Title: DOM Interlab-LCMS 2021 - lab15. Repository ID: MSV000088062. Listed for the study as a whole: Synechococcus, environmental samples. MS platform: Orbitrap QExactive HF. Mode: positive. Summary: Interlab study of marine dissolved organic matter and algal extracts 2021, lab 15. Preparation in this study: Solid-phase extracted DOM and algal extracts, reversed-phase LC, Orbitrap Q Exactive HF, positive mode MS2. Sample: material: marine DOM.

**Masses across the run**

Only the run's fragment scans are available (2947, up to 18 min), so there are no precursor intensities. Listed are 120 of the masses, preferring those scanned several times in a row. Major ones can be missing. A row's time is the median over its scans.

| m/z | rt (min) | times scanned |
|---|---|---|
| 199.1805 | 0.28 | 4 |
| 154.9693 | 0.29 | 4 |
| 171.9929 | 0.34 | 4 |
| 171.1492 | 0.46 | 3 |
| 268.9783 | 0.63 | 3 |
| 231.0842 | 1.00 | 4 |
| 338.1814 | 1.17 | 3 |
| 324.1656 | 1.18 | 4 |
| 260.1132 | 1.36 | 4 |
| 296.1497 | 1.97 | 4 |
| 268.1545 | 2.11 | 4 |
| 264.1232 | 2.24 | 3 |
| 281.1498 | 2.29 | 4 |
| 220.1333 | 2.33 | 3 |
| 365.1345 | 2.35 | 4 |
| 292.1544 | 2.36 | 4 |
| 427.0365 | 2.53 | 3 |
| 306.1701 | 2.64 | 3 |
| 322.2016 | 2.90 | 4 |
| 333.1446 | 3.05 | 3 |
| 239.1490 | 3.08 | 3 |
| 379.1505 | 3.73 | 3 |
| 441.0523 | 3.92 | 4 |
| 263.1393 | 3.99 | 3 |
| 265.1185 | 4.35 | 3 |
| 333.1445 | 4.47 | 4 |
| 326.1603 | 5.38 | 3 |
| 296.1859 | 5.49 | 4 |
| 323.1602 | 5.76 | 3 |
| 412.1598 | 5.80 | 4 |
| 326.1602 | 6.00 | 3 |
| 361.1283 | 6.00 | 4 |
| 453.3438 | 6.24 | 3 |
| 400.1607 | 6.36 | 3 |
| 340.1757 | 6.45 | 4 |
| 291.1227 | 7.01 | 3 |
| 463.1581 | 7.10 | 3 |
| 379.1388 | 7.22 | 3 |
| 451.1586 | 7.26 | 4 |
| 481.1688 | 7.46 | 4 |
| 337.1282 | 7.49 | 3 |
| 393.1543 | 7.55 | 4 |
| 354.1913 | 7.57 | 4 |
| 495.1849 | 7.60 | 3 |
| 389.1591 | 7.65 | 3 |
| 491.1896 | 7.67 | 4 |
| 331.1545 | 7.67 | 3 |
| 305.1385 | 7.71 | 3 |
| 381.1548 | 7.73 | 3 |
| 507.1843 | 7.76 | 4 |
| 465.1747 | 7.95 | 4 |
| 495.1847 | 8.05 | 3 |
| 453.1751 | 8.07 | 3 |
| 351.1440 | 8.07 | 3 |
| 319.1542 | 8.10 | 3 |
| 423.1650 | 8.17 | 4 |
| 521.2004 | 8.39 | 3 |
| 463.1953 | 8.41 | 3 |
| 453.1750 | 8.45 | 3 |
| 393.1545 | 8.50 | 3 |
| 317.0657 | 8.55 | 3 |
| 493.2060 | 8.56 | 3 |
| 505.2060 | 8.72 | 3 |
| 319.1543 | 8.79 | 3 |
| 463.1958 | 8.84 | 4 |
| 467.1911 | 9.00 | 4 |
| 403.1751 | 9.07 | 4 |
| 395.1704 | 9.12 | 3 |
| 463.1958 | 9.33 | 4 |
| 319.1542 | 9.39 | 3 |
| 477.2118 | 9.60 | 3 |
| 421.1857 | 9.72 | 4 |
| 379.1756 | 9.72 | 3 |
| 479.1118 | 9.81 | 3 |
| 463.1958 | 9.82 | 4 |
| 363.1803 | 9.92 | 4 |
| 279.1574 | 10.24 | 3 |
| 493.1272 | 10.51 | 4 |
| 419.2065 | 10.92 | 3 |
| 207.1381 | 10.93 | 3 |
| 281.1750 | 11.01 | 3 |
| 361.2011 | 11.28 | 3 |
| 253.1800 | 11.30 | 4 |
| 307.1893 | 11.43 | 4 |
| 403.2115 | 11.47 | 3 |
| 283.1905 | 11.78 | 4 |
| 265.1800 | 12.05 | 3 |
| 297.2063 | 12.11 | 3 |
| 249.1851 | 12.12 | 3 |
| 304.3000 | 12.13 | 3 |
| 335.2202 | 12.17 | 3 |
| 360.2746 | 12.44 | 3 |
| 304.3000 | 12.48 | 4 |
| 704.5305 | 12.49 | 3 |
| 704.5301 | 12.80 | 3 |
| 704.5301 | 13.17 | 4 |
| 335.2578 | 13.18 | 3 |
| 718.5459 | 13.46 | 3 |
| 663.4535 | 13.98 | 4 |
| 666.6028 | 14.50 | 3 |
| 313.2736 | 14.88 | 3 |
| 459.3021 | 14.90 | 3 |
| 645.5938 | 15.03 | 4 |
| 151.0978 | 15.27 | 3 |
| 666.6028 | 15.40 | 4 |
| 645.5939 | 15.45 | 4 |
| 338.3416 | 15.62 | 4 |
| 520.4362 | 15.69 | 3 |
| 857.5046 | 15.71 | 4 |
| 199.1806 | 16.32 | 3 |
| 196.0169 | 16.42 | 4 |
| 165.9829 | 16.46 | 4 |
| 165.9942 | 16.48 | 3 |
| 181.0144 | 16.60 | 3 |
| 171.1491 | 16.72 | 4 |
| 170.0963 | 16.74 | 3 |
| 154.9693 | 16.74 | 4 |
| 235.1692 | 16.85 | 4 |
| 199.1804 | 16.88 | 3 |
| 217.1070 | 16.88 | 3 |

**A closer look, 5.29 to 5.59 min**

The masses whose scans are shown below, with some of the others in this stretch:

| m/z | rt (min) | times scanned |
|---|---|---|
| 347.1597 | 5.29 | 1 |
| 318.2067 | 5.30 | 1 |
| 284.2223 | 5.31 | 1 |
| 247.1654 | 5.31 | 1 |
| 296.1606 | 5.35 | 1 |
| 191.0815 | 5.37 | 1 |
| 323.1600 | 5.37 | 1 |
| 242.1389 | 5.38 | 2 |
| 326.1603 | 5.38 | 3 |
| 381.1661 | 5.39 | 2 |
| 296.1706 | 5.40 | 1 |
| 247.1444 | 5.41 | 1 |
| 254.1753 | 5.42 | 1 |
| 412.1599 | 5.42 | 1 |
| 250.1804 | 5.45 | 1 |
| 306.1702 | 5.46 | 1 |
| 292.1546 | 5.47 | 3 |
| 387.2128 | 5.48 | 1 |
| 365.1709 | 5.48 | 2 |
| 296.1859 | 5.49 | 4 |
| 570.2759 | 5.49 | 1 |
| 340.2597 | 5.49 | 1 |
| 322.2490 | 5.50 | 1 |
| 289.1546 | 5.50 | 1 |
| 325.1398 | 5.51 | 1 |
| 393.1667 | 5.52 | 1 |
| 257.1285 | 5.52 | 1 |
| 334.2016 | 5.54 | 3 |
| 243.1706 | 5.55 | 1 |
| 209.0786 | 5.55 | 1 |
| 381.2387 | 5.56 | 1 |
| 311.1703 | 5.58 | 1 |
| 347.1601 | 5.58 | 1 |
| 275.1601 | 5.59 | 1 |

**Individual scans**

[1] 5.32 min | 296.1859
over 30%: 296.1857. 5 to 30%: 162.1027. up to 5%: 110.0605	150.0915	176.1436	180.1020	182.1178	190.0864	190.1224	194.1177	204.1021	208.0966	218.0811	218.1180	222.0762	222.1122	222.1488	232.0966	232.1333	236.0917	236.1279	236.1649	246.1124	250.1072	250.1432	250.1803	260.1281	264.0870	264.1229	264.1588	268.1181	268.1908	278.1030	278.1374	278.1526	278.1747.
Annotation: Best ion formula, uncertain: C16H26NO4+. This spectrum alone may not be enough to confirm it.

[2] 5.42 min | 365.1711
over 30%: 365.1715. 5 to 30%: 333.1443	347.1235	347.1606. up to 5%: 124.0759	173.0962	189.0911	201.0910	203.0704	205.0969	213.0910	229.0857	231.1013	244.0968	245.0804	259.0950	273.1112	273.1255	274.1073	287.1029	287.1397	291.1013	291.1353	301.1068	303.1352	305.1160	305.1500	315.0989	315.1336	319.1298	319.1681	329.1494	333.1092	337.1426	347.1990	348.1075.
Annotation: The ion is C18H25N2O6+.

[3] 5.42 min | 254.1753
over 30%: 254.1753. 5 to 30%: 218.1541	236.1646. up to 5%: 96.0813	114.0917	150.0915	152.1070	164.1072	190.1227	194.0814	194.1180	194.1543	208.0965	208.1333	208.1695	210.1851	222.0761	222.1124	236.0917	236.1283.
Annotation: Likely formula C14H23NO3 ([M+H]+, ion C14H24NO3+).
Peak assignments:
  96.0813: C6H10N+
  114.0917: C6H12NO+
  150.0915: C9H12NO+
  152.1070: C9H14NO+
  164.1072: C10H14NO+ (loss of C4H10O2)
  190.1227: C12H16NO+
  194.1180: C11H16NO2+ (loss of C3H8O)
  194.1543: C12H20NO+ (loss of C2H4O2)
  208.1333: C12H18NO2+ (loss of C2H6O)
  208.1695: C13H22NO+ (loss of CH2O2)
  210.1851: C13H24NO+ (loss of CO2)
  218.1541: C14H20NO+ (loss of 2 H2O)
  236.1646: C14H22NO2+ (loss of H2O)
  254.1753: C14H24NO3+ (precursor)

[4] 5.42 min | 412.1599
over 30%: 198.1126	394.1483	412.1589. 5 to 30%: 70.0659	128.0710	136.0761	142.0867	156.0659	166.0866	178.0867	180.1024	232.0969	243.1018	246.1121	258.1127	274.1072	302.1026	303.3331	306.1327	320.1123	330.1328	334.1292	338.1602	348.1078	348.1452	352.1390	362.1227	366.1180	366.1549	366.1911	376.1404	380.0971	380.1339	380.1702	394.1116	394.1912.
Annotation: Best ion formula, uncertain: C19H26NO9+.
Peak assignments:
  70.0659: C4H8N+
  128.0710: C6H10NO2+
  136.0761: C8H10NO+
  142.0867: C7H12NO2+
  156.0659: C7H10NO3+
  166.0866: C9H12NO2+
  178.0867: C10H12NO2+
  180.1024: C10H14NO2+
  198.1126: C10H16NO3+
  232.0969: C13H14NO3+
  243.1018: C15H15O3+
  258.1127: C15H16NO3+
  302.1026: C16H16NO5+
  320.1123: C13H20O9+•
  330.1328: C15H22O8+•
  334.1292: C17H20NO6+ (loss of C2H6O3)
  338.1602: C17H24NO6+ (loss of C2H2O3)
  348.1078: C17H18NO7+
  348.1452: C18H22NO6+ (loss of CH2O2 + H2O)
  352.1390: C17H22NO7+ (loss of C2H4O2)
  366.1549: C18H24NO7+ (loss of CH2O2)
  376.1404: C19H22NO7+ (loss of 2 H2O)
  380.1339: C18H22NO8+ (loss of CH4O)
  412.1589: C19H26NO9+ (precursor)

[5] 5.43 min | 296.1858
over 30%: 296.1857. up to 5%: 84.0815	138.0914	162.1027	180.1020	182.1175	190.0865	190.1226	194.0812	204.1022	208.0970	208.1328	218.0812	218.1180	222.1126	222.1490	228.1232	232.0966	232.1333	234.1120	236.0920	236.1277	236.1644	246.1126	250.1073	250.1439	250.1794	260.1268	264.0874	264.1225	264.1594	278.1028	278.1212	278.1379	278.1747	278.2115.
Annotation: Losses from the precursor: CH4O to 264.1594, C2H6O to 250.1439, C2H4O2 to 236.1644, C5H8 to 228.1232. Fragments with one fitting formula: 162.1027 C9H12N3+, 84.0815 C5H10N+. Possible markers: 84.0815 (lysine or pipecolate immonium).

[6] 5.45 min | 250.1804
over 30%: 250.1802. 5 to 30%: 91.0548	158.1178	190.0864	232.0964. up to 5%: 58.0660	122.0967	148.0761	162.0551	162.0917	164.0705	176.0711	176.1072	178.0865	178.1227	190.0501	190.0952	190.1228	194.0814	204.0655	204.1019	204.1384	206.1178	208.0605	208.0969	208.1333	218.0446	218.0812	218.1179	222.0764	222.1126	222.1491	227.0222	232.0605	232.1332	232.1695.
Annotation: Likely formula C15H23NO2 ([M+H]+, ion C15H24NO2+).

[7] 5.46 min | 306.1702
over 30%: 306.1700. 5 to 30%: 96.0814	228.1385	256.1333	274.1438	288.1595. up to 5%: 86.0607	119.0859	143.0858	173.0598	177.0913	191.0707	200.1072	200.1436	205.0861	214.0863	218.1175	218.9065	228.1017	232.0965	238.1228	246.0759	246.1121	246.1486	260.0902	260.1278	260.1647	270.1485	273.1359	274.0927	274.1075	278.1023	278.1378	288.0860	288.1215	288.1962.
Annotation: Likely formula C17H23NO4 ([M+H]+, ion C17H24NO4+).
Peak assignments:
  96.0814: C6H10N+
  173.0598: C11H9O2+
  177.0913: C11H13O2+
  191.0707: C11H11O3+
  205.0861: C12H13O3+
  228.1385: C15H18NO+ (loss of C2H6O3)
  256.1333: C16H18NO2+
  260.1647: C16H22NO2+ (loss of CH2O2)
  274.1438: C16H20NO3+ (loss of CH4O)
  288.1595: C17H22NO3+ (loss of H2O)
  306.1700: C17H24NO4+ (precursor)
Structure candidates for C17H23NO4 [M+H]+, most likely first:
  COC1CC=C2CCN3CCCC4(O)COC(=O)C=C4C23C1 21%
  COC1CC=C2CCN3CCCC4(CO)OC(=O)C=C4C23C1 6%
  CCC1=CC2CC3(OC(=O)C=C13)C1CCC(C(OC)OC)N21 4%
  COC(=O)CCC1CC2=CC(=O)OC23CC1N1CCCCC13 (in silico) 3%
  not listed 66%

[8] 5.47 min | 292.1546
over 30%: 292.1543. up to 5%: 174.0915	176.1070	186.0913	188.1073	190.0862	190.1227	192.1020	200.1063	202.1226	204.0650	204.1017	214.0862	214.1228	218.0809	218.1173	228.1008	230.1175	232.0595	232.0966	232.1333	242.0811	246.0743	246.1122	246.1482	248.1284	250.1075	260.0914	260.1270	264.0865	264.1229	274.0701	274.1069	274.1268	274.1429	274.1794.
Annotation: The ion is C16H22NO4+. This scan alone may not settle the call.

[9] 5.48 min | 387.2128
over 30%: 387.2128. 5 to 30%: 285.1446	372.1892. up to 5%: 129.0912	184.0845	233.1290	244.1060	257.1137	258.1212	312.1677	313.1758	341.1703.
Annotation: Candidate ion formulas, none certain: C18H31N2O7+ 0.48. Fragments with one fitting formula: 129.0912 C7H13O2+.

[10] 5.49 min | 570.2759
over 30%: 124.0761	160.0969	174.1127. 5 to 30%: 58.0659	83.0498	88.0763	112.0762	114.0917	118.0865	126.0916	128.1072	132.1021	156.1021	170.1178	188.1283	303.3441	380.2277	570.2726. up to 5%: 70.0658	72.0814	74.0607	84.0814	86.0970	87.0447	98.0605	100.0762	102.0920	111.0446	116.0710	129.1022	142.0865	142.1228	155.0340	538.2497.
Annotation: Best ion formula, uncertain: C24H44NO14+.
Peak assignments:
  58.0659: C3H8N+
  70.0658: C4H8N+
  72.0814: C4H10N+
  74.0607: C3H8NO+
  83.0498: C5H7O+
  88.0763: C4H10NO+
  98.0605: C5H8NO+
  100.0762: C5H10NO+
  102.0920: C5H12NO+
  111.0446: C6H7O2+
  112.0762: C6H10NO+
  114.0917: C6H12NO+
  116.0710: C5H10NO2+
  118.0865: C5H12NO2+
  124.0761: C7H10NO+
  126.0916: C7H12NO+
  128.1072: C7H14NO+
  132.1021: C6H14NO2+
  142.1228: C8H16NO+
  155.0340: C7H7O4+
  156.1021: C8H14NO2+
  160.0969: C7H14NO3+
  170.1178: C9H16NO2+
  174.1127: C8H16NO3+
  188.1283: C9H18NO3+
  570.2726: C24H44NO14+ (precursor)

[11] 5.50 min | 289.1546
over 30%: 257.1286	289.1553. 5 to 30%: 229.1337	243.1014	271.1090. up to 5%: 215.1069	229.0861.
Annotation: The ion is C16H21N2O3+.
Peak assignments:
  229.1337: C14H17N2O+ (loss of C2H4O2)
  257.1286: C15H17N2O2+ (loss of CH4O)
  289.1553: C16H21N2O3+ (precursor)

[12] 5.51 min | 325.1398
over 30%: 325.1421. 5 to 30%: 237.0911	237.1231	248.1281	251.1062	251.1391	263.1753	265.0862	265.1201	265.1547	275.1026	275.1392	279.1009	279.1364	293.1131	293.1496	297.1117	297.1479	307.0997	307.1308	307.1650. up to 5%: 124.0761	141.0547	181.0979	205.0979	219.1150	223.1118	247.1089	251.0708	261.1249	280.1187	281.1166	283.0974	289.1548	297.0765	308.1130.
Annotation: Likely formula C15H20N2O6 ([M+H]+, ion C15H21N2O6+).

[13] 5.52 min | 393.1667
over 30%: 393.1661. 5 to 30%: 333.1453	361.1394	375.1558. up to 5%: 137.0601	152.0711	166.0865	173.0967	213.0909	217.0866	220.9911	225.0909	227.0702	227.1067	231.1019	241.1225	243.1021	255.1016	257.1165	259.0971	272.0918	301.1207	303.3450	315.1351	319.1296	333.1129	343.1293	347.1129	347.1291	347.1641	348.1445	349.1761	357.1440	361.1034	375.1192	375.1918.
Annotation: Candidate ion formulas, none certain: C19H25N2O7+ 0.52. If right, neutral C19H24N2O7, [M+H]+. Under C19H25N2O7+: peaks explained: 375.1558 C19H23N2O6+, 361.1394 C18H21N2O6+, 349.1761 C18H25N2O5+, 348.1445 C18H22NO6+, 347.1129 C18H19O7+, 343.1293 C18H19N2O5+, 333.1453 C17H21N2O5+, 319.1296 C16H19N2O5+, 315.1351 C17H19N2O4+, 272.0918 C15H14NO4+, 259.0971 C15H15O4+, 255.1016 C16H15O3+, 243.1021 C15H15O3+, 241.1225 C16H17O2+, 231.1019 C14H15O3+, 227.1067 C15H15O2+, 227.0702 C14H11O3+, 225.0909 C15H13O2+, 217.0866 C13H13O3+, 213.0909 C14H13O2+, 173.0967 C12H13O+, 166.0865 C9H12NO2+, 152.0711 C8H10NO2+, 137.0601 C8H9O2+.

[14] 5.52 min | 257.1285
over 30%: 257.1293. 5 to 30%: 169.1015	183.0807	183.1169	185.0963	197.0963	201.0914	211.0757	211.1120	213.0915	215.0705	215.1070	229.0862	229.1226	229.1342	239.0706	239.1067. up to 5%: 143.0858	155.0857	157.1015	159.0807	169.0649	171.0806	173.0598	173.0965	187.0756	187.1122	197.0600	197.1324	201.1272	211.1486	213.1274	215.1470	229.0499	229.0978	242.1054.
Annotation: Best ion formula, uncertain: C15H17N2O2+.
Peak assignments:
  143.0858: C11H11+
  155.0857: C12H11+
  157.1015: C12H13+
  159.0807: C11H11O+ (loss of C4H6N2O)
  169.0649: C12H9O+ (loss of C3H8N2O)
  169.1015: C13H13+ (loss of C2H4N2O2)
  171.0806: C12H11O+ (loss of C3H6N2O)
  173.0598: C11H9O2+ (loss of C4H8N2)
  173.0965: C12H13O+ (loss of C3H4N2O)
  183.0807: C13H11O+ (loss of C2H6N2O)
  183.1169: C14H15+ (loss of CH2N2O2)
  185.0963: C13H13O+ (loss of C2H4N2O)
  187.0756: C12H11O2+ (loss of C3H6N2)
  187.1122: C13H15O+ (loss of C2H2N2O)
  197.0600: C13H9O2+ (loss of C2H8N2)
  197.0963: C14H13O+ (loss of CH4N2O)
  201.0914: C13H13O2+ (loss of C2H4N2)
  201.1272: C14H17O+ (loss of CN2O)
  211.0757: C14H11O2+ (loss of CH6N2)
  213.0915: C14H13O2+ (loss of CH4N2)
  215.1070: C14H15O2+ (loss of CH2N2)
  229.0978: C13H13N2O2+ (loss of C2H4)
  229.1342: C14H17N2O+ (loss of CO)
  242.1054: C14H14N2O2+•
  257.1293: C15H17N2O2+ (precursor)

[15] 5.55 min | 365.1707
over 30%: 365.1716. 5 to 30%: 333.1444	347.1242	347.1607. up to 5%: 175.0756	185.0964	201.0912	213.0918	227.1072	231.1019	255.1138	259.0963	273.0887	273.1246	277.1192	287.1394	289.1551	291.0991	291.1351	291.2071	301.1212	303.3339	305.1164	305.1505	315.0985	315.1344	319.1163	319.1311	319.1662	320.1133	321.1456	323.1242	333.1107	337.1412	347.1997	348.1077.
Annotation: The ion is C18H25N2O6+. This scan alone may not settle the call.
Peak assignments:
  175.0756: C11H11O2+
  185.0964: C13H13O+
  201.0912: C13H13O2+
  213.0918: C14H13O2+
  227.1072: C15H15O2+
  231.1019: C14H15O3+
  255.1138: C15H15N2O2+
  273.1246: C15H17N2O3+ (loss of C3H8O3)
  277.1192: C14H17N2O4+ (loss of C4H8O2)
  287.1394: C16H19N2O3+ (loss of C2H6O3)
  289.1551: C16H21N2O3+ (loss of C2H4O3)
  291.0991: C14H15N2O5+ (loss of C4H10O)
  291.1351: C15H19N2O4+ (loss of C3H6O2)
  305.1505: C16H21N2O4+ (loss of C2H4O2)
  315.1344: C17H19N2O4+
  319.1311: C16H19N2O5+ (loss of C2H6O)
  319.1662: C17H23N2O4+ (loss of CH2O2)
  320.1133: C16H18NO6+ (loss of C2H7N)
  321.1456: C16H21N2O5+ (loss of C2H4O)
  323.1242: C15H19N2O6+ (loss of C3H6)
  333.1444: C17H21N2O5+ (loss of CH4O)
  337.1412: C16H21N2O6+ (loss of C2H4)
  347.1607: C18H23N2O5+ (loss of H2O)
  365.1716: C18H25N2O6+ (precursor)

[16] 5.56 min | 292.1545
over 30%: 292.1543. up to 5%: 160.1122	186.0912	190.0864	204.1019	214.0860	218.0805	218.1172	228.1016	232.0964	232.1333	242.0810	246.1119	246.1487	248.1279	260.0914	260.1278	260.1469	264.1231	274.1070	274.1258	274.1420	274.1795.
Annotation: The ion is C16H22NO4+. This scan alone may not settle the call.

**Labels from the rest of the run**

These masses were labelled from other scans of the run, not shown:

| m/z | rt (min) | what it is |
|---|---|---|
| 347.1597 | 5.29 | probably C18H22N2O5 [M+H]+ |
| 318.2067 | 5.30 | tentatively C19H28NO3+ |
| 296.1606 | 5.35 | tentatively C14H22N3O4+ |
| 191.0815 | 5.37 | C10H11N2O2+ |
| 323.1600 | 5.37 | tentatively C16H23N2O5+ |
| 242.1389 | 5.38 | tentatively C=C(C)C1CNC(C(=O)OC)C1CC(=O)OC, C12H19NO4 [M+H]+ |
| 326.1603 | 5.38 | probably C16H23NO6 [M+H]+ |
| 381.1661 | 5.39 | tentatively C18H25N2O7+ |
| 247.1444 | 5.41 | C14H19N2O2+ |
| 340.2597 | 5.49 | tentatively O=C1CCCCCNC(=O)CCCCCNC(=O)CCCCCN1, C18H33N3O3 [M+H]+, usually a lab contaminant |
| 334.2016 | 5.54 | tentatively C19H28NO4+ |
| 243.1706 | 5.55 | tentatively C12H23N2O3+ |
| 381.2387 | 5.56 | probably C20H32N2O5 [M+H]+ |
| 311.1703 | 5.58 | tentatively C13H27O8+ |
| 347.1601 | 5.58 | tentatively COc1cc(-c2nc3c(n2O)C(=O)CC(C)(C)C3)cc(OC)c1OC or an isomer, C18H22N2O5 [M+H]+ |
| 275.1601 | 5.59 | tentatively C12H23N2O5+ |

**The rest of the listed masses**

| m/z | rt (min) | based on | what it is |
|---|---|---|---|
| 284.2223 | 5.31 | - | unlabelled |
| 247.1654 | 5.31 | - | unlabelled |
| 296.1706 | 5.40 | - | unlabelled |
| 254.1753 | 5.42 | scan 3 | probably C14H23NO3 [M+H]+ |
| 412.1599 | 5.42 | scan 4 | tentatively C19H26NO9+ |
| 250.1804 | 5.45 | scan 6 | probably C15H23NO2 [M+H]+ |
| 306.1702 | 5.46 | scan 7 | probably C17H23NO4 [M+H]+ |
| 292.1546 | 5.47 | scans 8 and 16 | probably C16H22NO4+ |
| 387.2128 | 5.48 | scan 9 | unlabelled |
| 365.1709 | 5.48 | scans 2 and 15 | probably C18H25N2O6+ |
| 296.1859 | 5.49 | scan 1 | tentatively C16H26NO4+ |
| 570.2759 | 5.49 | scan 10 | tentatively C24H44NO14+ |
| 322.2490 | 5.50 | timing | probably [M+H-H2O]+ of the molecule that gives 340.2597 (tentatively O=C1CCCCCNC(=O)CCCCCNC(=O)CCCCCN1), usually a lab contaminant |
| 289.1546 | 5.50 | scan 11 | C16H21N2O3+ |
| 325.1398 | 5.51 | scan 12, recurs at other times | probably C15H20N2O6 [M+H]+ (perhaps background, or a peak's tail) |
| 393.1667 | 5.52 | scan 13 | unlabelled |
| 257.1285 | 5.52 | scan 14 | tentatively C15H17N2O2+ |
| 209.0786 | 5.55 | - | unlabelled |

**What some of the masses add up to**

- At 5.49 min, 2 masses probably come from one molecule, tentatively O=C1CCCCCNC(=O)CCCCCNC(=O)CCCCCN1 (C18H33N3O3), usually a lab contaminant: 340.2597 [M+H]+ and 322.2490 [M+H-H2O]+.